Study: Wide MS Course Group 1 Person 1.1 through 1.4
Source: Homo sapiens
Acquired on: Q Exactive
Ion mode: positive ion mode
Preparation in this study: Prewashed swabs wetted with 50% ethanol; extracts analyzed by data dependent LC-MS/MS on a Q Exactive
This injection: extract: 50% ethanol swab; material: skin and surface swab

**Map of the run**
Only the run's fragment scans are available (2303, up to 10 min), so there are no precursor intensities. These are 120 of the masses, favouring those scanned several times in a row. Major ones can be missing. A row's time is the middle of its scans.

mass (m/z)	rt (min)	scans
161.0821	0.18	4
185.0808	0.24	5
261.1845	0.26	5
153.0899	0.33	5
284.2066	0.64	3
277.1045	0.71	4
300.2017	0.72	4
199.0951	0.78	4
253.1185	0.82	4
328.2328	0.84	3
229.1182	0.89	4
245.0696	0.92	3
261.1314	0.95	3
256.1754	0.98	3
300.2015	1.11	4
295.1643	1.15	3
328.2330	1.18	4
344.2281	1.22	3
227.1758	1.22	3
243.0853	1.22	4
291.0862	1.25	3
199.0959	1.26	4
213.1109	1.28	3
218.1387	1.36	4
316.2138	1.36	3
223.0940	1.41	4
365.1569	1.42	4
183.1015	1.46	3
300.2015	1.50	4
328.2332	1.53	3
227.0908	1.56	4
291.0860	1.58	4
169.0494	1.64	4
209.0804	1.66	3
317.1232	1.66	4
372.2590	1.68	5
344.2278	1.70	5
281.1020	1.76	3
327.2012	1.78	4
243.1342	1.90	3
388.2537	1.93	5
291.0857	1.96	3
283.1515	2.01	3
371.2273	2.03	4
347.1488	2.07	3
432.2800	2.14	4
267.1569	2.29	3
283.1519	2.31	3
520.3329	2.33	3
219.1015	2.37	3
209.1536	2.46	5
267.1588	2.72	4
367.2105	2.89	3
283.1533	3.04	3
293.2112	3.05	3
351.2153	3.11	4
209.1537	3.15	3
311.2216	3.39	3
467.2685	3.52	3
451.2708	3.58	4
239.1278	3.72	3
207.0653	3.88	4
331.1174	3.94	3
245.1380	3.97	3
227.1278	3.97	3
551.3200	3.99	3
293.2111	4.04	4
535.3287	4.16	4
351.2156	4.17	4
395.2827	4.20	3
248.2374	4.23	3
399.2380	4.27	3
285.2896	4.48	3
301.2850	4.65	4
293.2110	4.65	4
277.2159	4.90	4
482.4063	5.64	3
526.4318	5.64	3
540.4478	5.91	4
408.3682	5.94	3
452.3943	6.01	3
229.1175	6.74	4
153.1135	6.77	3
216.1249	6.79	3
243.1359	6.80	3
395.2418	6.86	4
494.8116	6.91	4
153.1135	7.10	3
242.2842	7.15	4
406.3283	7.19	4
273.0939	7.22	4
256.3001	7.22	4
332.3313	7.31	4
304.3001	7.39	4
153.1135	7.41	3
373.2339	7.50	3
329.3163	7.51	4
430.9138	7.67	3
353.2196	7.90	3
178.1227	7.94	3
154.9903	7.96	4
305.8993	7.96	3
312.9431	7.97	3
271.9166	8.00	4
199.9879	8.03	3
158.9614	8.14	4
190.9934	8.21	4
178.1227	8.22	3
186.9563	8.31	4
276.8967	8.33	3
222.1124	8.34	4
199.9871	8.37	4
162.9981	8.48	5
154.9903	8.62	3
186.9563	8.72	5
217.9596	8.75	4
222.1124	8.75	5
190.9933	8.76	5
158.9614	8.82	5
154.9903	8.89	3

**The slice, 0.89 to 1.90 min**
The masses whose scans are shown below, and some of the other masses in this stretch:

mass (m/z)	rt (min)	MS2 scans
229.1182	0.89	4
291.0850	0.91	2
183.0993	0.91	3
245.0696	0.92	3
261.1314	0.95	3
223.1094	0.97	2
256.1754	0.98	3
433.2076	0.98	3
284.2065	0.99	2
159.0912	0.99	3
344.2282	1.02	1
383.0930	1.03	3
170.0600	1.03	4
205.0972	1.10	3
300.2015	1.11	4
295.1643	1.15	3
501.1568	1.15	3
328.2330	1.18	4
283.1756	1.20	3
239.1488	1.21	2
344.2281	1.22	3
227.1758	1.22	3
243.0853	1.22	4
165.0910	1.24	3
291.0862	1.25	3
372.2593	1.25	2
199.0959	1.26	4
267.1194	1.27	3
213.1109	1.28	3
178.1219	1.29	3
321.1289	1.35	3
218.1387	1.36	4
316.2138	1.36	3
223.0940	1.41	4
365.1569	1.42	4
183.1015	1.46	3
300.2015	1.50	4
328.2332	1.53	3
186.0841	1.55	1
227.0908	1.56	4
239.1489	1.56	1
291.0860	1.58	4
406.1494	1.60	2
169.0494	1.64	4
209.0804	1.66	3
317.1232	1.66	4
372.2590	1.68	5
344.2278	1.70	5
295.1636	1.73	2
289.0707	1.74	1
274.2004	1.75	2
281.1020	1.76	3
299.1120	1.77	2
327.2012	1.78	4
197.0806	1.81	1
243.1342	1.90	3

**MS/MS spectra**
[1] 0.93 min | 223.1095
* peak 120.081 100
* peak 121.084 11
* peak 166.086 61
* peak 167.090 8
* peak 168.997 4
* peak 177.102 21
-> Tentatively Glycyl-phenylalanine, NCC(=O)NC(Cc1ccccc1)C(=O)O or a related isomer (C11H14N2O3, [M+H]+). Confidence 0.52.
Candidates for C11H14N2O3 [M+H]+, with the chance of each: Glycyl-phenylalanine, NCC(=O)NC(Cc1ccccc1)C(=O)O: 0.11; something else: 0.89
Assigned peaks: 177.102 = C10H13N2O+ (CH2O2 lost); 166.086 = C9H12NO2+ (C2H3NO lost); 120.081 = C8H10N+

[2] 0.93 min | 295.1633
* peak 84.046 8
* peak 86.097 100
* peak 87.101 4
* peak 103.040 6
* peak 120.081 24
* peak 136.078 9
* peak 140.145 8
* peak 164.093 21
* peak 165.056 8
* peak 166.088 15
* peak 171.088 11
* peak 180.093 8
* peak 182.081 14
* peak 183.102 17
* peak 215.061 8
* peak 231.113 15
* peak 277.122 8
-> Fragments with one fitting formula: 86.097 C5H12N+. Commonly read as 86.097 (leucine or isoleucine immonium), though other structures fit.

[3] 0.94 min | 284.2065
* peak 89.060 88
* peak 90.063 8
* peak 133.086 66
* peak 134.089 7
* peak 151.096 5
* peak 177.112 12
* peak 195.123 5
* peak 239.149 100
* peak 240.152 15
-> Tentatively 3,6,9,12,15-Pentaoxaheptadecan-1-ol, CCOCCOCCOCCOCCOCCO (C12H26O6, [M+NH4]+). Confidence 0.55. Likely class: Organooxygen compounds.
Candidates for C12H26O6 [M+NH4]+, with the chance of each: 3,6,9,12,15-Pentaoxaheptadecan-1-ol, CCOCCOCCOCCOCCOCCO: 0.55; something else: 0.45
Assigned peaks: 239.149 = C10H23O6+ (C2H7N lost); 195.123 = C8H19O5+ (C4H11NO lost); 151.096 = C6H15O4+; 89.060 = C4H9O2+

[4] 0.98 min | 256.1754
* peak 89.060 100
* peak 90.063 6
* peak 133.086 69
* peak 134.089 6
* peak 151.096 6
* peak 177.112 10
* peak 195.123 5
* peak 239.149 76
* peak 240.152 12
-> pentaethylene glycol, OCCOCCOCCOCCOCCO; C10H22O6, [M+NH4]+. No standard was run. Confidence 0.91. Likely class: Organooxygen compounds.
Candidates for C10H22O6 [M+NH4]+, with the chance of each: pentaethylene glycol, OCCOCCOCCOCCOCCO: 0.91; something else: 0.09
Assigned peaks: 239.149 = C10H23O6+ (NH3 lost); 195.123 = C8H19O5+ (C2H7NO lost); 177.112 = C8H17O4+; 151.096 = C6H15O4+; 89.060 = C4H9O2+

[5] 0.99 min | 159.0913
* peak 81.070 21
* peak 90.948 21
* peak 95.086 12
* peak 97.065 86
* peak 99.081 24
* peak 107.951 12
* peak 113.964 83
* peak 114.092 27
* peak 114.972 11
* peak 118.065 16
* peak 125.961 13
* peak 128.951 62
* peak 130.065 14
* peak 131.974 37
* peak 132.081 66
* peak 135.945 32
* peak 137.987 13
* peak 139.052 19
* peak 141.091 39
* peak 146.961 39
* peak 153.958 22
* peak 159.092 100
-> Ion formula probably C10H11N2+. A better scan would help confirm this. Some main peaks are unassigned, so the spectrum may be mixed.

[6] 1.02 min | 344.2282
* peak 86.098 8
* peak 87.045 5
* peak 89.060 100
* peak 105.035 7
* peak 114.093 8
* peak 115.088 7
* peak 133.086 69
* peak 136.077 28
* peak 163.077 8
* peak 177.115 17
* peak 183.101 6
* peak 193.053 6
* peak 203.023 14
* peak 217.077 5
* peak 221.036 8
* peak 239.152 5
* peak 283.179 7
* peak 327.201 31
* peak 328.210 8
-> [M+NH4]+ of C14H30O8, probably heptaethylene glycol, OCCOCCOCCOCCOCCOCCOCCO. Confidence 0.80. Likely class: Organooxygen compounds. A better scan would help confirm this.
Candidates for C14H30O8 [M+NH4]+, with the chance of each: heptaethylene glycol, OCCOCCOCCOCCOCCOCCOCCO: 0.80; something else: 0.20
Assigned peaks: 327.201 = C14H31O8+ (NH3 lost); 183.101 = C10H15O3+; 177.115 = C11H15NO+•; 89.060 = C4H9O2+

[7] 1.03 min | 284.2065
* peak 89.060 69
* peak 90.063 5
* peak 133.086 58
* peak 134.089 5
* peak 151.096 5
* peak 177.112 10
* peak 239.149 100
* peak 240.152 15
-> Tentatively 3,6,9,12,15-Pentaoxaheptadecan-1-ol, CCOCCOCCOCCOCCOCCO (C12H26O6, [M+NH4]+). Confidence 0.55. Likely class: Organooxygen compounds.
Candidates for C12H26O6 [M+NH4]+, with the chance of each: 3,6,9,12,15-Pentaoxaheptadecan-1-ol, CCOCCOCCOCCOCCOCCO: 0.55; something else: 0.45
Assigned peaks: 239.149 = C10H23O6+ (C2H7N lost); 151.096 = C6H15O4+; 89.060 = C4H9O2+

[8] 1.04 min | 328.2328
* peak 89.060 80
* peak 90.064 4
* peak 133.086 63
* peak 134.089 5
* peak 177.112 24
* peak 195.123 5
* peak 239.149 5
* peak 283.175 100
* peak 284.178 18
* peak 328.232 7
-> Tentatively CCOCCOCCOCCOCCOCCOCCO (C14H30O7, [M+NH4]+). Confidence 0.62.
Candidates for C14H30O7 [M+NH4]+, with the chance of each: CCOCCOCCOCCOCCOCCOCCO: 0.62; something else: 0.38
Assigned peaks: 328.232 = C14H34NO7+ (precursor); 283.175 = C12H27O7+ (C2H7N lost); 239.149 = C10H23O6+ (C4H11NO lost); 195.123 = C8H19O5+; 177.112 = C8H17O4+; 89.060 = C4H9O2+

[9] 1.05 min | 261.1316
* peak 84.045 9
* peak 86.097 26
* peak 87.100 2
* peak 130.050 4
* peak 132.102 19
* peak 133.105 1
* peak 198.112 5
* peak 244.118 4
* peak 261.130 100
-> Appears at about the same time as scan 4, and together they fit one molecule, C10H22O6, as [M+NH4]+ there and [M+Na]+ here. Going by this scan only: Fragments with one fitting formula: 132.102 C6H14NO2+, 86.097 C5H12N+, 84.045 C4H6NO+. Commonly read as 86.097 (leucine or isoleucine immonium), 84.045 (glutamate or glutamine fragment), though other structures fit.

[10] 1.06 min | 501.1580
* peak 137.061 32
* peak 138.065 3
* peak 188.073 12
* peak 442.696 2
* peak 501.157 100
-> The ion is C20H30NaO13+. A better scan would help confirm this.

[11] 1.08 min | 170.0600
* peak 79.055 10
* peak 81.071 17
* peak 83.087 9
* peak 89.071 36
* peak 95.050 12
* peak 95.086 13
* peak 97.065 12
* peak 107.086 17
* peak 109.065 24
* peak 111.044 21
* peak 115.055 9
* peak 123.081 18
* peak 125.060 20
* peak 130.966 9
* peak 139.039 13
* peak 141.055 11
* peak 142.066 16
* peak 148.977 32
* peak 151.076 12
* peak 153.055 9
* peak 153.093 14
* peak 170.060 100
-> The ion is C11H8NO+. This ion alone may not settle the call. Some main peaks are unassigned, so the spectrum may be mixed.

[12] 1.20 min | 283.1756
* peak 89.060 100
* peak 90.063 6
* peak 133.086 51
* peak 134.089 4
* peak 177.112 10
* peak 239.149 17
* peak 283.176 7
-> Hexaethylene glycol, C12H26O7, [M+H]+, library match (level 2). SMILES OCCOCCOCCOCCOCCOCCO A positional isomer or stereoisomer could give the same spectrum. (Organic oxygen compounds > Organooxygen compounds).
Assigned peaks: 283.176 = C12H27O7+ (precursor); 239.149 = C10H23O6+ (C2H4O lost); 177.112 = C8H17O4+; 89.060 = C4H9O2+

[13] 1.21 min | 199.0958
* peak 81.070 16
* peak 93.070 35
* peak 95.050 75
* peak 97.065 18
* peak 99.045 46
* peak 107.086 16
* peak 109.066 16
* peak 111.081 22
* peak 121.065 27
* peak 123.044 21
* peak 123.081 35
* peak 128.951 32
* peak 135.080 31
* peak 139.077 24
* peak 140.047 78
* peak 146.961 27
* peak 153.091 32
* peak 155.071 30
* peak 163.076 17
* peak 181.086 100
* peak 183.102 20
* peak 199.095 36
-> Likely formula C10H14O4 ([M+H]+, ion C10H15O4+). Confidence 0.93.
Assigned peaks: 199.095 = C10H15O4+ (precursor); 181.086 = C10H13O3+ (H2O lost); 163.076 = C10H11O2+ (2 H2O lost); 155.071 = C8H11O3+ (C2H4O lost); 153.091 = C9H13O2+ (CH2O2 lost); 140.047 = C7H8O3+•; 135.080 = C9H11O+ (CH2O2 + H2O lost); 123.081 = C8H11O+ (C2H4O3 lost); 123.044 = C7H7O2+ (C3H8O2 lost); 121.065 = C8H9O+ (C2H6O3 lost); 111.081 = C7H11O+ (C3H4O3 lost); 107.086 = C8H11+ (C2H4O4 lost); 99.045 = C5H7O2+; 97.065 = C6H9O+; 95.050 = C6H7O+; 93.070 = C7H9+; 81.070 = C6H9+

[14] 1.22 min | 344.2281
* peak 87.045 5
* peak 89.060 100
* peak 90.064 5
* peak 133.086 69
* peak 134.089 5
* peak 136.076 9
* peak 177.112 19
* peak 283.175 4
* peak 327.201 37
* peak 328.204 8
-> heptaethylene glycol, OCCOCCOCCOCCOCCOCCOCCO; C14H30O8, [M+NH4]+. No standard was run. Confidence 0.96.
Candidates for C14H30O8 [M+NH4]+, with the chance of each: heptaethylene glycol, OCCOCCOCCOCCOCCOCCOCCO: 0.96; something else: 0.04
Assigned peaks: 327.201 = C14H31O8+ (NH3 lost); 283.175 = C12H27O7+ (C2H7NO lost); 177.112 = C8H17O4+; 89.060 = C4H9O2+; 87.045 = C4H7O2+

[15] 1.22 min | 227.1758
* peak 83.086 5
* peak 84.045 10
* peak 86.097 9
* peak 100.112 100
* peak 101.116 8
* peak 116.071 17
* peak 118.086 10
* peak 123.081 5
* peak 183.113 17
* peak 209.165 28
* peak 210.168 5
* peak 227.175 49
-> The ion is C12H23N2O2+. Confidence 0.98.
Assigned peaks: 227.175 = C12H23N2O2+ (precursor); 209.165 = C12H21N2O+ (H2O lost); 183.113 = C9H15N2O2+ (C3H8 lost); 123.081 = C8H11O+; 118.086 = C5H12NO2+; 116.071 = C5H10NO2+; 100.112 = C6H14N+; 86.097 = C5H12N+; 84.045 = C4H6NO+; 83.086 = C6H11+

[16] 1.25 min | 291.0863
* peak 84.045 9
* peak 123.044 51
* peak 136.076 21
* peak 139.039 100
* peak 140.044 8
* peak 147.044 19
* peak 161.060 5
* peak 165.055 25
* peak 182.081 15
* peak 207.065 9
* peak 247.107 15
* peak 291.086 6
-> [M+H]+ of epicatechin (C15H14O6); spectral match. Oc1cc(O)c2c(c1)OC(c1ccc(O)c(O)c1)C(O)C2 The isomer 3`,4,4`,5,7-Pentahydroxyflavan (Oc1cc(O)c2c(c1)OC(c1ccc(O)c(O)c1)CC2O) fits about as well. Belongs to Flavonoids.
Assigned peaks: 291.086 = C15H15O6+ (precursor); 207.065 = C11H11O4+ (C4H4O2 lost); 165.055 = C9H9O3+; 161.060 = C10H9O2+; 147.044 = C9H7O2+; 139.039 = C7H7O3+; 123.044 = C7H7O2+

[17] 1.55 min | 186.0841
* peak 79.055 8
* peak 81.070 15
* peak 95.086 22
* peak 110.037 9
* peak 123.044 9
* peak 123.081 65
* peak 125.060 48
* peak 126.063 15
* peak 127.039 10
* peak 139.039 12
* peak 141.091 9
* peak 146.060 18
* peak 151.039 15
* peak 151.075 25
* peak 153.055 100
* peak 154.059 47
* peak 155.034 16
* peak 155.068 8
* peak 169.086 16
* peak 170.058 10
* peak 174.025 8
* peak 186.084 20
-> Likely 3,4,5-Trimethoxyphenol, COc1cc(O)cc(OC)c1OC or a close isomer (C9H12O4, [M+H]+). Confidence 0.73. Likely class: Phenols. The selected precursor is its M+1 isotope peak.

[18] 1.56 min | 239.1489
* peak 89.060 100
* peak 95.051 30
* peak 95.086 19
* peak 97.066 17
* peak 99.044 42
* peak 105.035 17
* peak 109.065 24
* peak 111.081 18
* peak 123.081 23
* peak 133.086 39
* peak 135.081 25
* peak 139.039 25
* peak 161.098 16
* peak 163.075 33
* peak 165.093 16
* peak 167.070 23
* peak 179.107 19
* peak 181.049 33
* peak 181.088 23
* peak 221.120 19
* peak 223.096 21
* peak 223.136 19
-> Ion formula probably C10H23O6+.

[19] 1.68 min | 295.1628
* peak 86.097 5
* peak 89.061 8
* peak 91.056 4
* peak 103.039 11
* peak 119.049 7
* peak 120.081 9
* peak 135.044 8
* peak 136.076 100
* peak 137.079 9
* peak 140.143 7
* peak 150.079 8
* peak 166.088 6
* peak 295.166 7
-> Fragments with one fitting formula: 140.143 C9H18N+, 103.039 C4H7O3+, 86.097 C5H12N+.

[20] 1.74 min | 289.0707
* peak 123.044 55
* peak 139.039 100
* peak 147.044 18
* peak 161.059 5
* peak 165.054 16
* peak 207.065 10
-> The ion is C15H13O6+. Confidence 0.99. Likely class: Flavonoids.
Assigned peaks: 207.065 = C11H11O4+ (C4H2O2 lost); 165.054 = C9H9O3+; 161.059 = C10H9O2+; 147.044 = C9H7O2+; 139.039 = C7H7O3+; 123.044 = C7H7O2+

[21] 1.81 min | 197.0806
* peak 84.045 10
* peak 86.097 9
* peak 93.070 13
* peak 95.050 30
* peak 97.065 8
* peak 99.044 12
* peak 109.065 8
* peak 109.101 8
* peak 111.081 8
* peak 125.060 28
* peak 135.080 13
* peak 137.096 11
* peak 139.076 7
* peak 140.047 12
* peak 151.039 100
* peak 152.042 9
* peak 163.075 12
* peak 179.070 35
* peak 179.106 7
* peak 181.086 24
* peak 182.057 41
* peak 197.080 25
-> The ion is C10H13O4+. Confidence 1.00.
Assigned peaks: 197.080 = C10H13O4+ (precursor); 182.057 = C9H10O4+•; 179.070 = C10H11O3+ (H2O lost); 151.039 = C8H7O3+ (C2H6O lost); 140.047 = C7H8O3+•; 139.076 = C8H11O2+ (C2H2O2 lost); 135.080 = C9H11O+ (CH2O3 lost); 125.060 = C7H9O2+ (C3H4O2 lost); 111.081 = C7H11O+ (C3H2O3 lost); 109.101 = C8H13+ (C2O4 lost); 109.065 = C7H9O+ (C3H4O3 lost); 99.044 = C5H7O2+ (C5H6O2 lost); 97.065 = C6H9O+; 95.050 = C6H7O+; 93.070 = C7H9+

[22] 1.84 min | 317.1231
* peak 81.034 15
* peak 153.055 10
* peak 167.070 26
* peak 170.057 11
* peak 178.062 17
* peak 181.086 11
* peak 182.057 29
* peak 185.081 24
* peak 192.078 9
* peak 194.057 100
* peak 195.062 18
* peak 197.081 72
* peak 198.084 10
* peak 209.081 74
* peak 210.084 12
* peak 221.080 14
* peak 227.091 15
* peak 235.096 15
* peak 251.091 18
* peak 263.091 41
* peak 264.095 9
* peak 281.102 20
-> Likely formula C14H20O8 ([M+H]+, ion C14H21O8+). Confidence 0.97.
Assigned peaks: 281.102 = C14H17O6+ (2 H2O lost); 263.091 = C14H15O5+ (3 H2O lost); 251.091 = C13H15O5+; 235.096 = C13H15O4+; 227.091 = C11H15O5+ (C3H6O3 lost); 221.080 = C12H13O4+; 209.081 = C11H13O4+; 197.081 = C10H13O4+; 194.057 = C10H10O4+•; 185.081 = C9H13O4+; 182.057 = C9H10O4+•; 181.086 = C10H13O3+; 178.062 = C10H10O3+•; 170.057 = C8H10O4+•; 167.070 = C9H11O3+; 153.055 = C8H9O3+; 81.034 = C5H5O+

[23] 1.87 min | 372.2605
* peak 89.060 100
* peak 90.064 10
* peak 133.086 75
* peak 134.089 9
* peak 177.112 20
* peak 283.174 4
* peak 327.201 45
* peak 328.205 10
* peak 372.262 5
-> Likely formula C16H34O8 ([M+NH4]+, ion C16H38NO8+). Confidence 0.94. Likely class: Organooxygen compounds.
Candidates for C16H34O8 [M+NH4]+, with the chance of each: CCOCCOCCOCCOCCOCCOCCOCCO: 0.20; something else: 0.80
Assigned peaks: 372.262 = C16H38NO8+ (precursor); 327.201 = C14H31O8+ (C2H7N lost); 283.174 = C12H27O7+ (C4H11NO lost); 177.112 = C8H17O4+; 89.060 = C4H9O2+

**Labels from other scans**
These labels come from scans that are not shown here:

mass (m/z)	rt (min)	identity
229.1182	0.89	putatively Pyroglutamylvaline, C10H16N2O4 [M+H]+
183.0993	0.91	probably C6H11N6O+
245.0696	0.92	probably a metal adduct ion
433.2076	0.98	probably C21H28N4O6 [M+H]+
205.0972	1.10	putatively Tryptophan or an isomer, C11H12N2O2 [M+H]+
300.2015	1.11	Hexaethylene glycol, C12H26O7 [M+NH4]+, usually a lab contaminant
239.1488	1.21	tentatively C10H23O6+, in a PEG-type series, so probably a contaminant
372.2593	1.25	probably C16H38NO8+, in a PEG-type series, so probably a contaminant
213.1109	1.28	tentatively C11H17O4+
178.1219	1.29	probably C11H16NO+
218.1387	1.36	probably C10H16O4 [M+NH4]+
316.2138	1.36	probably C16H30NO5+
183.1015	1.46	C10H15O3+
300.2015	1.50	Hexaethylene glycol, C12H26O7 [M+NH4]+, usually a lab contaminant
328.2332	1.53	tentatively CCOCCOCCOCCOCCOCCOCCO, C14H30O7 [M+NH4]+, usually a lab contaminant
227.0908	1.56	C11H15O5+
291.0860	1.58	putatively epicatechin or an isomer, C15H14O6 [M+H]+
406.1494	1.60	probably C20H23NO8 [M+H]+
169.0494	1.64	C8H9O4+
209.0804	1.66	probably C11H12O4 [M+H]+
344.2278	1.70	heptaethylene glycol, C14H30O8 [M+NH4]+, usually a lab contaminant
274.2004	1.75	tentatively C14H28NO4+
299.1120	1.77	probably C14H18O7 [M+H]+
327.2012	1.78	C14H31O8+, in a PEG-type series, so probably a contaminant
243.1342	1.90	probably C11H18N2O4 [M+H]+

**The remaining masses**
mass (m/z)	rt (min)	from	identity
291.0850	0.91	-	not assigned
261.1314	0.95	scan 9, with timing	probably [M+Na]+ of the molecule that gives 256.1754 (pentaethylene glycol), usually a lab contaminant
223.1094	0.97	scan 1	tentatively Glycyl-phenylalanine or an isomer, C11H14N2O3 [M+H]+
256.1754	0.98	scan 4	pentaethylene glycol, C10H22O6 [M+NH4]+, usually a lab contaminant
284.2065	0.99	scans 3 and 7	tentatively 3,6,9,12,15-Pentaoxaheptadecan-1-ol, C12H26O6 [M+NH4]+, usually a lab contaminant
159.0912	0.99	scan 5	tentatively C10H11N2+ (the spectrum may be mixed)
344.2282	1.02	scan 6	likely heptaethylene glycol, C14H30O8 [M+NH4]+, usually a lab contaminant
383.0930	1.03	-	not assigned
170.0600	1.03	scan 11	probably C11H8NO+ (the spectrum may be mixed)
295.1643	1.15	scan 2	not assigned
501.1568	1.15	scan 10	probably C20H30NaO13+
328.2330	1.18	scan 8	tentatively CCOCCOCCOCCOCCOCCOCCO, C14H30O7 [M+NH4]+, usually a lab contaminant
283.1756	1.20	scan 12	putatively Hexaethylene glycol, C12H26O7 [M+H]+, usually a lab contaminant
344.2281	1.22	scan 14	heptaethylene glycol, C14H30O8 [M+NH4]+, usually a lab contaminant
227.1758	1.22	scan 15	C12H23N2O2+
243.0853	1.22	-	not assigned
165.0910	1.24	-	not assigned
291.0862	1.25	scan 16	putatively epicatechin or an isomer, C15H14O6 [M+H]+
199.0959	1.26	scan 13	probably C10H14O4 [M+H]+
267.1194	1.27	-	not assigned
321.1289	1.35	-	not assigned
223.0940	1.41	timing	probably [M+Na]+ of the molecule that gives 218.1387 (C10H16O4)
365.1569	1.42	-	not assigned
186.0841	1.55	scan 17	perhaps an isotope peak of C9H13O4+
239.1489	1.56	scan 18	tentatively C10H23O6+, in a PEG-type series, so probably a contaminant
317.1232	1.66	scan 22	probably C14H20O8 [M+H]+
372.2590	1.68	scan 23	probably C16H34O8 [M+NH4]+, in a PEG-type series, so probably a contaminant
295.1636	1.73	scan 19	not assigned
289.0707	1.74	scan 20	C15H13O6+
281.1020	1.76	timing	probably [M+H-H2O]+ of the molecule that gives 299.1120 (C14H18O7)
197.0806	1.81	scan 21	C10H13O4+

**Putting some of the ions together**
- At 0.98 min, 2 masses probably come from one molecule, pentaethylene glycol (C10H22O6), usually a lab contaminant: 256.1754 [M+NH4]+ and 261.1314 [M+Na]+.
- At 1.36 min, 2 masses probably come from one molecule, C10H16O4: 218.1387 [M+NH4]+ and 223.0940 [M+Na]+.
- At 1.77 min, 2 masses probably come from one molecule, C14H18O7: 299.1120 [M+H]+ and 281.1020 [M+H-H2O]+.